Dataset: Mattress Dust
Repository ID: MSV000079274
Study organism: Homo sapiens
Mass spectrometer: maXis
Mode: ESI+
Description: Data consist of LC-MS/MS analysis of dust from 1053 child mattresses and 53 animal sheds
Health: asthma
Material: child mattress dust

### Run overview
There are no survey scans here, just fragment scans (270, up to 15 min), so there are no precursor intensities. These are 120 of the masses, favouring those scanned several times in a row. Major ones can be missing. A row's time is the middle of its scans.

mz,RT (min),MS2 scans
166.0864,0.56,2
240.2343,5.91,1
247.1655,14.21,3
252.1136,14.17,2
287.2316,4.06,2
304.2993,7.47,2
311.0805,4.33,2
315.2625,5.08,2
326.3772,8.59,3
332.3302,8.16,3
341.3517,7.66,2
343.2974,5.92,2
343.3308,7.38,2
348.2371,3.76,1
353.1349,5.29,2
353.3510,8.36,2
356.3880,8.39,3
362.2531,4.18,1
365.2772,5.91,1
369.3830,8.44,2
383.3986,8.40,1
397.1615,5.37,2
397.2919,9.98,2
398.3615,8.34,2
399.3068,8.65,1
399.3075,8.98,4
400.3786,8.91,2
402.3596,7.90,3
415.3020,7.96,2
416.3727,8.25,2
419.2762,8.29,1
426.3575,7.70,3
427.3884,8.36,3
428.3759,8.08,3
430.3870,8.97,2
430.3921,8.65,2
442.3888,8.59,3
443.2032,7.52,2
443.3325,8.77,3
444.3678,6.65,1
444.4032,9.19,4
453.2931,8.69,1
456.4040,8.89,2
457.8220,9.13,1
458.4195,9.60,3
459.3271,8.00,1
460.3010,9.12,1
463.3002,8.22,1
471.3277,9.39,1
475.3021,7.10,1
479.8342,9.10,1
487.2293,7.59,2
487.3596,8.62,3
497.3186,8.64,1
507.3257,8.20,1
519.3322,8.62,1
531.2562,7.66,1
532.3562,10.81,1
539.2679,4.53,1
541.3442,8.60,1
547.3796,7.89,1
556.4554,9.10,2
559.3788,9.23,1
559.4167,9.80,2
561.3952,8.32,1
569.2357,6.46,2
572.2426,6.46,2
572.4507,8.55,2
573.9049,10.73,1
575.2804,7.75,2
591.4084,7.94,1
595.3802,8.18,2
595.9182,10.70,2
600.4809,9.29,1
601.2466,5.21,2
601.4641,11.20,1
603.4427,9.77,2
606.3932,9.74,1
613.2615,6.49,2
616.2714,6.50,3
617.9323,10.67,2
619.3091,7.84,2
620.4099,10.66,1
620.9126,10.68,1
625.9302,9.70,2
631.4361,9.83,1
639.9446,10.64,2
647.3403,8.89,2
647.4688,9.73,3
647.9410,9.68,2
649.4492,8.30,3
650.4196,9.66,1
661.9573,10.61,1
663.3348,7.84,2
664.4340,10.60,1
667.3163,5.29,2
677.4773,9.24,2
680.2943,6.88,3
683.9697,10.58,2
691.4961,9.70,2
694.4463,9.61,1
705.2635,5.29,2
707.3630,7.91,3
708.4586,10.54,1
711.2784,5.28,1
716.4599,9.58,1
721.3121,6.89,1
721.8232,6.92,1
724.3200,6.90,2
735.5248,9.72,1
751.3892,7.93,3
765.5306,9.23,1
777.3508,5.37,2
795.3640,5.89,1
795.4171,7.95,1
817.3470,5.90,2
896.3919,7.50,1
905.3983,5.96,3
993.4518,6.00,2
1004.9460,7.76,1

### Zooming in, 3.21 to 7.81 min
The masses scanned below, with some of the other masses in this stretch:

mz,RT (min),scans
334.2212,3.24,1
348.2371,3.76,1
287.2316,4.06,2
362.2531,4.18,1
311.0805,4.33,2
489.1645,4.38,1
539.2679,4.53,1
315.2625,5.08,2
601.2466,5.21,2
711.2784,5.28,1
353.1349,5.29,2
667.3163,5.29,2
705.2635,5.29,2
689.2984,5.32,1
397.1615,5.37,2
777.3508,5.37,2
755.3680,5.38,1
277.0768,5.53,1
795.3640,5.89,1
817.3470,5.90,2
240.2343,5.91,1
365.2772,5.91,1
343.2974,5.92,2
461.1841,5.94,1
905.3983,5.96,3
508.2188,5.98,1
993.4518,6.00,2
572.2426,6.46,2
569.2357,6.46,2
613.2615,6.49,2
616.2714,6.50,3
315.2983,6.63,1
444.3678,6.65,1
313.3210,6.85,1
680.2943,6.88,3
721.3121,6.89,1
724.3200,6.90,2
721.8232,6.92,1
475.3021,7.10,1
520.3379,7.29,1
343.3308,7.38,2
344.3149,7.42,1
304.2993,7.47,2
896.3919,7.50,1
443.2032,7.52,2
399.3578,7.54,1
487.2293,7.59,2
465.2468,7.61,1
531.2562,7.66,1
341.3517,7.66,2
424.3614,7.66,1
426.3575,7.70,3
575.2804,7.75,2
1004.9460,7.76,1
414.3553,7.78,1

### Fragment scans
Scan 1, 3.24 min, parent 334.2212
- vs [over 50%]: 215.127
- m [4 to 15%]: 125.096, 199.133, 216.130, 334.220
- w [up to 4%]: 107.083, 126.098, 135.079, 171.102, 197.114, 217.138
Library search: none. Formula candidates: C16H32NO6+ 0.52. If C16H32NO6+: fragment formulas: 215.127 C11H19O4+, 199.133 C11H19O3+, 125.096 C8H13O+.

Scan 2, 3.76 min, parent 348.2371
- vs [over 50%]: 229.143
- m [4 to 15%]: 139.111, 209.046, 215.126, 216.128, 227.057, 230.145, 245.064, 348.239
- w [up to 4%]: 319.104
Ion formula probably C17H34NO6+. Estimated probability 0.67.
Peaks:
  m/z 348.239 precursor
  m/z 229.143 C12H21O4+
  m/z 215.126 C11H19O4+
  m/z 139.111 C9H15O+

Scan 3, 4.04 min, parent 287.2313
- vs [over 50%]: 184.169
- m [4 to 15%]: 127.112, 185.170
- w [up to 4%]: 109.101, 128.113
[M+H]+ of C15H30N2O3, probably carboxymethyl-dimethyl-[3-(octanoylamino)propyl]azanium, CCCCCCCC(=O)NCCC[N+](C)(C)CC(=O)[O-]. Estimated probability 0.82.
Candidates for C15H30N2O3 [M+H]+, with the chance of each:
  carboxymethyl-dimethyl-[3-(octanoylamino)propyl]azanium, CCCCCCCC(=O)NCCC[N+](C)(C)CC(=O)[O-], p=82%
  none of these, p=18%
Peaks:
  m/z 184.169 C11H22NO+ (*CCCNC(=O)CCCCCCC)
  m/z 127.112 C8H15O+ (*C(=O)CCCCCCC)

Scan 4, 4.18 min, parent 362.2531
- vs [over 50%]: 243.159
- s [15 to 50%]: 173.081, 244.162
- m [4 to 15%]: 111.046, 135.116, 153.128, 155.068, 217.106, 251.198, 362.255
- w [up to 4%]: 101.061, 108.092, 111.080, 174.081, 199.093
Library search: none. Formula candidates: C18H36NO6+ 0.57. If C18H36NO6+: fragments: 251.198 C16H27O2+, 243.159 C13H23O4+, 217.106 C10H17O5+, 173.081 C8H13O4+, 155.068 C8H11O3+, 153.128 C10H17O+, 135.116 C10H15+.

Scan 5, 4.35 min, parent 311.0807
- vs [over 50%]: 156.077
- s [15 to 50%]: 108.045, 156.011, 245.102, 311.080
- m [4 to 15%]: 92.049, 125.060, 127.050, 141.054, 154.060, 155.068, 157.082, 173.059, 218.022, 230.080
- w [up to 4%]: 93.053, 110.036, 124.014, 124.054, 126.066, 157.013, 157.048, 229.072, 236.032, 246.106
[M+H]+ of C12H14N4O4S, probably Sulfadimethoxine, COc1cc(NS(=O)(=O)c2ccc(N)cc2)nc(OC)n1. Estimated probability 0.78.
Candidates for C12H14N4O4S [M+H]+, with the chance of each:
  Sulfadimethoxine, COc1cc(NS(=O)(=O)c2ccc(N)cc2)nc(OC)n1, p=78%
  sulphamoprine, COc1cc(OC)nc(NS(=O)(=O)c2ccc(N)cc2)n1, p=9%
  Sulfadoxine, COc1ncnc(NS(=O)(=O)c2ccc(N)cc2)c1OC, p=5%
  none of these, p=8%
Peaks:
  m/z 311.080 precursor
  m/z 245.102 C12H13N4O2+
  m/z 218.022 C6H8N3O4S+ (*S(=O)(=O)Nc1cc(OC)nc(OC)n1)
  m/z 156.077 C6H10N3O2+ (*Nc1cc(OC)nc(OC)n1)
  m/z 156.011 C6H6NO2S+ (*S(=O)(=O)c1ccc(N)cc1)
  m/z 154.060 C6H8N3O2+ (*Nc1cc(OC)nc(OC)n1)
  m/z 141.054 C7H9O3+
  m/z 127.050 C5H7N2O2+
  m/z 125.060 C7H9O2+
  m/z 108.045 C6H6NO+
  m/z 92.049 C6H6N+ (*c1ccc(N)cc1)

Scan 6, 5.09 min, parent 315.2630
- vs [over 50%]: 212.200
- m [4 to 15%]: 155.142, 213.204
[M+H]+ of C17H34N2O3; best candidate, uncertain: 2-[3-(decanoylamino)propyl-dimethylazaniumyl]acetate, CCCCCCCCCC(=O)NCCC[N+](C)(C)CC(=O)[O-]. Estimated probability 0.54.
Candidates for C17H34N2O3 [M+H]+, with the chance of each:
  2-[3-(decanoylamino)propyl-dimethylazaniumyl]acetate, CCCCCCCCCC(=O)NCCC[N+](C)(C)CC(=O)[O-], p=54%
  none of these, p=46%
Peaks:
  m/z 212.200 C13H26NO+
  m/z 155.142 C10H19O+

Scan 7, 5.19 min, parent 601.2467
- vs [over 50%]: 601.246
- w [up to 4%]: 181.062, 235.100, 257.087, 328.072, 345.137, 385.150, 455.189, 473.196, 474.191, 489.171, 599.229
Ion formula probably C26H42NaO14+. Another ion of the same compound would help confirm this. Estimated probability 0.71.
Peaks:
  m/z 601.246 precursor
  m/z 455.189 C20H32NaO10+
  m/z 345.137 C12H25O11+
  m/z 257.087 C8H17O9+
  m/z 181.062 C11H10NaO+

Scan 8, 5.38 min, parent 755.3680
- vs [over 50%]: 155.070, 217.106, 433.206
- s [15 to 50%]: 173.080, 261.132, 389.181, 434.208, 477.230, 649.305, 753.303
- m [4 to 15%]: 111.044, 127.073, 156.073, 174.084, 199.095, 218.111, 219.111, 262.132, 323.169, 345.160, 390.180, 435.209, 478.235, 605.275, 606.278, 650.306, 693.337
C34H59O18+; most likely C34H58O18 as [M+H]+. No structure assigned. Estimated probability 0.71.
Peaks:
  m/z 693.337 C32H53O16+
  m/z 649.305 C30H49O15+
  m/z 605.275 C28H45O14+
  m/z 477.230 C22H37O11+
  m/z 433.206 C20H33O10+
  m/z 389.181 C18H29O9+
  m/z 345.160 C27H21+
  m/z 323.169 C14H27O8+
  m/z 261.132 C12H21O6+
  m/z 217.106 C10H17O5+
  m/z 199.095 C10H15O4+
  m/z 173.080 C8H13O4+
  m/z 155.070 C8H11O3+
  m/z 111.044 C6H7O2+

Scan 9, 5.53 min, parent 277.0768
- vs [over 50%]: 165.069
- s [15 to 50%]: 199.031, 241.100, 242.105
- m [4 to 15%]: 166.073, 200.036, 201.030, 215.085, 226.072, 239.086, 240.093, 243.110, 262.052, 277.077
[M+H-H2O]+ of C19H15ClO, probably (2-Chlorophenyl)diphenylmethanol, OC(c1ccccc1)(c1ccccc1)c1ccccc1Cl. Estimated probability 0.76.
Candidates for C19H15ClO [M+H-H2O]+, with the chance of each:
  (2-Chlorophenyl)diphenylmethanol, OC(c1ccccc1)(c1ccccc1)c1ccccc1Cl, p=76%
  none of these, p=24%
Peaks:
  m/z 277.077 precursor
  m/z 241.100 C19H13+
  m/z 215.085 C17H11+
  m/z 199.031 C13H8Cl+
  m/z 165.069 C13H9+

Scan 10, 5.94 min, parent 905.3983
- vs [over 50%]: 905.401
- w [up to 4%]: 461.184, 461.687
C40H66NaO21+; most likely C40H66O21 as [M+Na]+. No structure assigned. Another ion of the same compound would help confirm this. Estimated probability 0.78.

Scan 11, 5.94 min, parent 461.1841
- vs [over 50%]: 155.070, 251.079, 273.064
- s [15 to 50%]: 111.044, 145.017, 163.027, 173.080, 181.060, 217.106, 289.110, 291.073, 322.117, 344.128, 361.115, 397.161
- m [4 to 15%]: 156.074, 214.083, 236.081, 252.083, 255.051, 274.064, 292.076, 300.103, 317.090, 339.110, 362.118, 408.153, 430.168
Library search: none. Formula candidates: C22H29N4O5S+ 0.10.

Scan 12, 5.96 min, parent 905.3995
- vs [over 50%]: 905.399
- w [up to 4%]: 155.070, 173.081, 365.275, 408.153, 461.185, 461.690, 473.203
C40H66NaO21+; most likely C40H66O21 as [M+Na]+. No structure assigned. Another ion of the same compound would help confirm this. Estimated probability 0.77.
Peaks:
  m/z 905.399 precursor
  m/z 173.081 C8H13O4+
  m/z 155.070 C8H11O3+

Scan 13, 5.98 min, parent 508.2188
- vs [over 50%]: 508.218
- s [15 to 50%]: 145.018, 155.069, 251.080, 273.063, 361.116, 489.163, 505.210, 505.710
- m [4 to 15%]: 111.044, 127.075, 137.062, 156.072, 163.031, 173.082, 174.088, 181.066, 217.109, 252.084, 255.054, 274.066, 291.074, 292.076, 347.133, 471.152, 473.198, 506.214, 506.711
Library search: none. Formula candidates: C25H34NO10+ 0.13.

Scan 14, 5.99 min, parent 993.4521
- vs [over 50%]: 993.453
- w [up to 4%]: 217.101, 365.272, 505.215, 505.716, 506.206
Ion formula probably C44H74NaO23+. Another ion of the same compound would help confirm this. Estimated probability 0.82.
Peaks:
  m/z 993.453 precursor
  m/z 365.272 C22H37O4+

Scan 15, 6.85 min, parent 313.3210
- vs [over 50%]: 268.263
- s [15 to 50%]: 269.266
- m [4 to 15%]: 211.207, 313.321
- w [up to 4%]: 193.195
Likely N-[3-(dimethylamino)propyl]tetradecanamide, CCCCCCCCCCCCCC(=O)NCCCN(C)C or a close isomer (C19H40N2O, [M+H]+). Estimated probability 0.81. Class: Fatty Acyls.
Peaks:
  m/z 313.321 precursor
  m/z 268.263 C17H34NO+
  m/z 211.207 C14H27O+

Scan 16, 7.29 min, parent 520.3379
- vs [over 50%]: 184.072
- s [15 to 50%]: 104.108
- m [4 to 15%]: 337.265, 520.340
A weak lead: LPC 18:2, C26H50NO7P, [M+H]+. Estimated probability 0.66.
Peaks:
  m/z 520.340 precursor
  m/z 184.072 C5H15NO4P+
  m/z 104.108 C5H14NO+

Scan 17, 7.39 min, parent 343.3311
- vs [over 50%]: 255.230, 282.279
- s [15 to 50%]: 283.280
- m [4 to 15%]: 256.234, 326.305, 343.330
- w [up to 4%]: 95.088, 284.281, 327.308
C20H43N2O2+; most likely C20H42N2O2 as [M+H]+. No structure assigned. Estimated probability 0.97.
Peaks:
  m/z 343.330 precursor
  m/z 326.305 C20H40NO2+
  m/z 282.279 C18H36NO+
  m/z 255.230 C16H31O2+

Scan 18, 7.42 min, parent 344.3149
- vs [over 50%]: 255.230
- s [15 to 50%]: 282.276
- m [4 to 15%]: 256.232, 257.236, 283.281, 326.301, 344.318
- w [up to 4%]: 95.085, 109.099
Ion formula probably C20H42NO3+. Estimated probability 0.74.
Peaks:
  m/z 344.318 precursor
  m/z 326.301 C20H40NO2+
  m/z 282.276 C18H36NO+
  m/z 255.230 C16H31O2+

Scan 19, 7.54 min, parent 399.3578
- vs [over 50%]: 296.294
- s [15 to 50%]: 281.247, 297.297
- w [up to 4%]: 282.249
Likely pendecamaine, CCCCCCCCCCCCCCCC(=O)NCCC[N+](C)(C)CC(=O)[O-] or a close isomer (C23H46N2O3, [M+H]+). Estimated probability 0.81. Class: Carboxylic acids and derivatives.
Peaks:
  m/z 296.294 C19H38NO+
  m/z 281.247 C18H33O2+

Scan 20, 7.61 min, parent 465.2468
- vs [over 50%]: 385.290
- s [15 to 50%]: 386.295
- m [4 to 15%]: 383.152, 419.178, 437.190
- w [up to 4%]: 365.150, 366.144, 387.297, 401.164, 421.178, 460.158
Tentatively CCCCCCCCCCCCOCCOCCOCCOCCOS(=O)(=O)O or a related isomer (C20H42O8S, [M+Na]+). Estimated probability 0.66.
Peaks:
  m/z 385.290 C20H42NaO5+

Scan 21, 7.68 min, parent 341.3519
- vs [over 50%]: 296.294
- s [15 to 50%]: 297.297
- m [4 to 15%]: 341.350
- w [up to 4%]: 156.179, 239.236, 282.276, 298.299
Likely N-[3-(dimethylamino)propyl]hexadecanamide, CCCCCCCCCCCCCCCC(=O)NCCCN(C)C or a close isomer (C21H44N2O, [M+H]+). Estimated probability 0.71.
Peaks:
  m/z 341.350 precursor
  m/z 296.294 C19H38NO+

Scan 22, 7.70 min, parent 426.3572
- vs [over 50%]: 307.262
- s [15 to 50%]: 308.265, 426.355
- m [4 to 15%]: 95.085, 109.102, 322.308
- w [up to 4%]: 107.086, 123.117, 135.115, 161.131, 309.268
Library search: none. Formula candidates: C25H48NO4+ 0.70. The first would be C25H47NO4 as [M+H]+. If C25H48NO4+: assigned product ions: 322.308 C21H40NO+, 307.262 C20H35O2+, 109.102 C8H13+, 95.085 C7H11+.

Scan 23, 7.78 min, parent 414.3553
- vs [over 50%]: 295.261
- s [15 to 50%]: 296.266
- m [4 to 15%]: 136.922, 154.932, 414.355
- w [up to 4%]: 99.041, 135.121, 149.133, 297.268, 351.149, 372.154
Ion formula probably C24H48NO4+. Estimated probability 0.78.
Candidates for C24H48NO4 [M]+, with the chance of each:
  2-(3-acetyloxyheptadecanoyloxy)ethyl-trimethylazanium, CCCCCCCCCCCCCCC(CC(=O)OCC[N+](C)(C)C)OC(C)=O, p=12%
  none of these, p=88%
Peaks:
  m/z 414.355 precursor
  m/z 295.261 C19H35O2+

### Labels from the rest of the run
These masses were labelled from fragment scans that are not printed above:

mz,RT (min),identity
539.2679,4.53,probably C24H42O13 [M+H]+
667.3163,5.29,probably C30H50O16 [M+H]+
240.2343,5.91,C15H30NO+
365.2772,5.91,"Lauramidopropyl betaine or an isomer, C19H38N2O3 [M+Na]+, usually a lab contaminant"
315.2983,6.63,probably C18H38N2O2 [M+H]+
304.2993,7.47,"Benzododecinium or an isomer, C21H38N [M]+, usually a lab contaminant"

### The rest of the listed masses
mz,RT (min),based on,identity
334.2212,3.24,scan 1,unknown
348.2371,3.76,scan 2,tentatively C17H34NO6+
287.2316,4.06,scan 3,"likely carboxymethyl-dimethyl-[3-(octanoylamino)propyl]azanium, C15H30N2O3 [M+H]+, usually a lab contaminant"
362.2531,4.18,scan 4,unknown
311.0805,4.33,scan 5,"likely Sulfadimethoxine, C12H14N4O4S [M+H]+, often an added standard"
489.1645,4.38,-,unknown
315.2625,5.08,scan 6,"tentatively 2-[3-(decanoylamino)propyl-dimethylazaniumyl]acetate, C17H34N2O3 [M+H]+, usually a lab contaminant"
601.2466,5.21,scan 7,tentatively C26H42NaO14+
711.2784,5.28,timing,probably [M+2Na-H]+ of the molecule that gives 667.3163 (C30H50O16)
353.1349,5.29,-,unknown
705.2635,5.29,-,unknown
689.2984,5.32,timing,probably [M+Na]+ of the molecule that gives 667.3163 (C30H50O16)
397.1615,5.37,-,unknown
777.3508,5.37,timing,probably [M+Na]+ of the molecule that gives 755.3680 (C34H58O18)
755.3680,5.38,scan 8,probably C34H58O18 [M+H]+
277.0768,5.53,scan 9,"likely (2-Chlorophenyl)diphenylmethanol, C19H15ClO [M+H-H2O]+"
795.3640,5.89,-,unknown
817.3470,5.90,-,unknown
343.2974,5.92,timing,"probably [M+H]+ of the molecule that gives 365.2772 (Lauramidopropyl betaine or an isomer), usually a lab contaminant"
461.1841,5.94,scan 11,unknown
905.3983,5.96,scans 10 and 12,probably C40H66O21 [M+Na]+
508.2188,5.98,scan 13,unknown
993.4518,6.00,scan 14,tentatively C44H74NaO23+
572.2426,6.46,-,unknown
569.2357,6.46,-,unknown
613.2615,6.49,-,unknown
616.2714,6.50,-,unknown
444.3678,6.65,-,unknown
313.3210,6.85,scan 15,"likely N-[3-(dimethylamino)propyl]tetradecanamide or an isomer, C19H40N2O [M+H]+, usually a lab contaminant"
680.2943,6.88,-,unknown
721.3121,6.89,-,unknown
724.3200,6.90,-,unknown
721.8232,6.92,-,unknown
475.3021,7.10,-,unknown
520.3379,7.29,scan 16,"tentatively LPC 18:2, C26H50NO7P [M+H]+"
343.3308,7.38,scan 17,probably C20H42N2O2 [M+H]+
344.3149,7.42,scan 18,tentatively C20H42NO3+
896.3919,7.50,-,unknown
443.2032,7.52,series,"likely a PEG-type polymer or detergent, in a series with steps of C2H4O"
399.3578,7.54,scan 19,"likely pendecamaine or an isomer, C23H46N2O3 [M+H]+, usually a lab contaminant"
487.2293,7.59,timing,"probably [M+2Na-H]+ of the molecule that gives 465.2468 (tentatively CCCCCCCCCCCCOCCOCCOCCOCCOS(=O)(=O)O or an isomer), usually a lab contaminant"
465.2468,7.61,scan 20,"tentatively CCCCCCCCCCCCOCCOCCOCCOCCOS(=O)(=O)O or an isomer, C20H42O8S [M+Na]+, usually a lab contaminant"
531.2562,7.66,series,"likely a PEG-type polymer or detergent, in a series with steps of C2H4O"
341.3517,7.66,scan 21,"likely N-[3-(dimethylamino)propyl]hexadecanamide or an isomer, C21H44N2O [M+H]+, usually a lab contaminant"
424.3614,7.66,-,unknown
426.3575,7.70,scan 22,unknown
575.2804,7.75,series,"likely a PEG-type polymer or detergent, in a series with steps of C2H4O"
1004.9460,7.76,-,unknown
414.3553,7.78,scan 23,tentatively C24H48NO4+

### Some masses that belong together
- At 5.29 min, 3 masses probably come from one molecule, C30H50O16: 667.3163 [M+H]+, 689.2984 [M+Na]+ and 711.2784 [M+2Na-H]+.
- At 5.38 min, 2 masses probably come from one molecule, C34H58O18: 755.3680 [M+H]+ and 777.3508 [M+Na]+.
- At 5.91 min, 2 masses probably come from one molecule, Lauramidopropyl betaine or an isomer (C19H38N2O3), usually a lab contaminant: 365.2772 [M+Na]+ and 343.2974 [M+H]+.
- At 7.61 min, 2 masses probably come from one molecule, tentatively CCCCCCCCCCCCOCCOCCOCCOCCOS(=O)(=O)O or an isomer (C20H42O8S), usually a lab contaminant: 465.2468 [M+Na]+ and 487.2293 [M+2Na-H]+.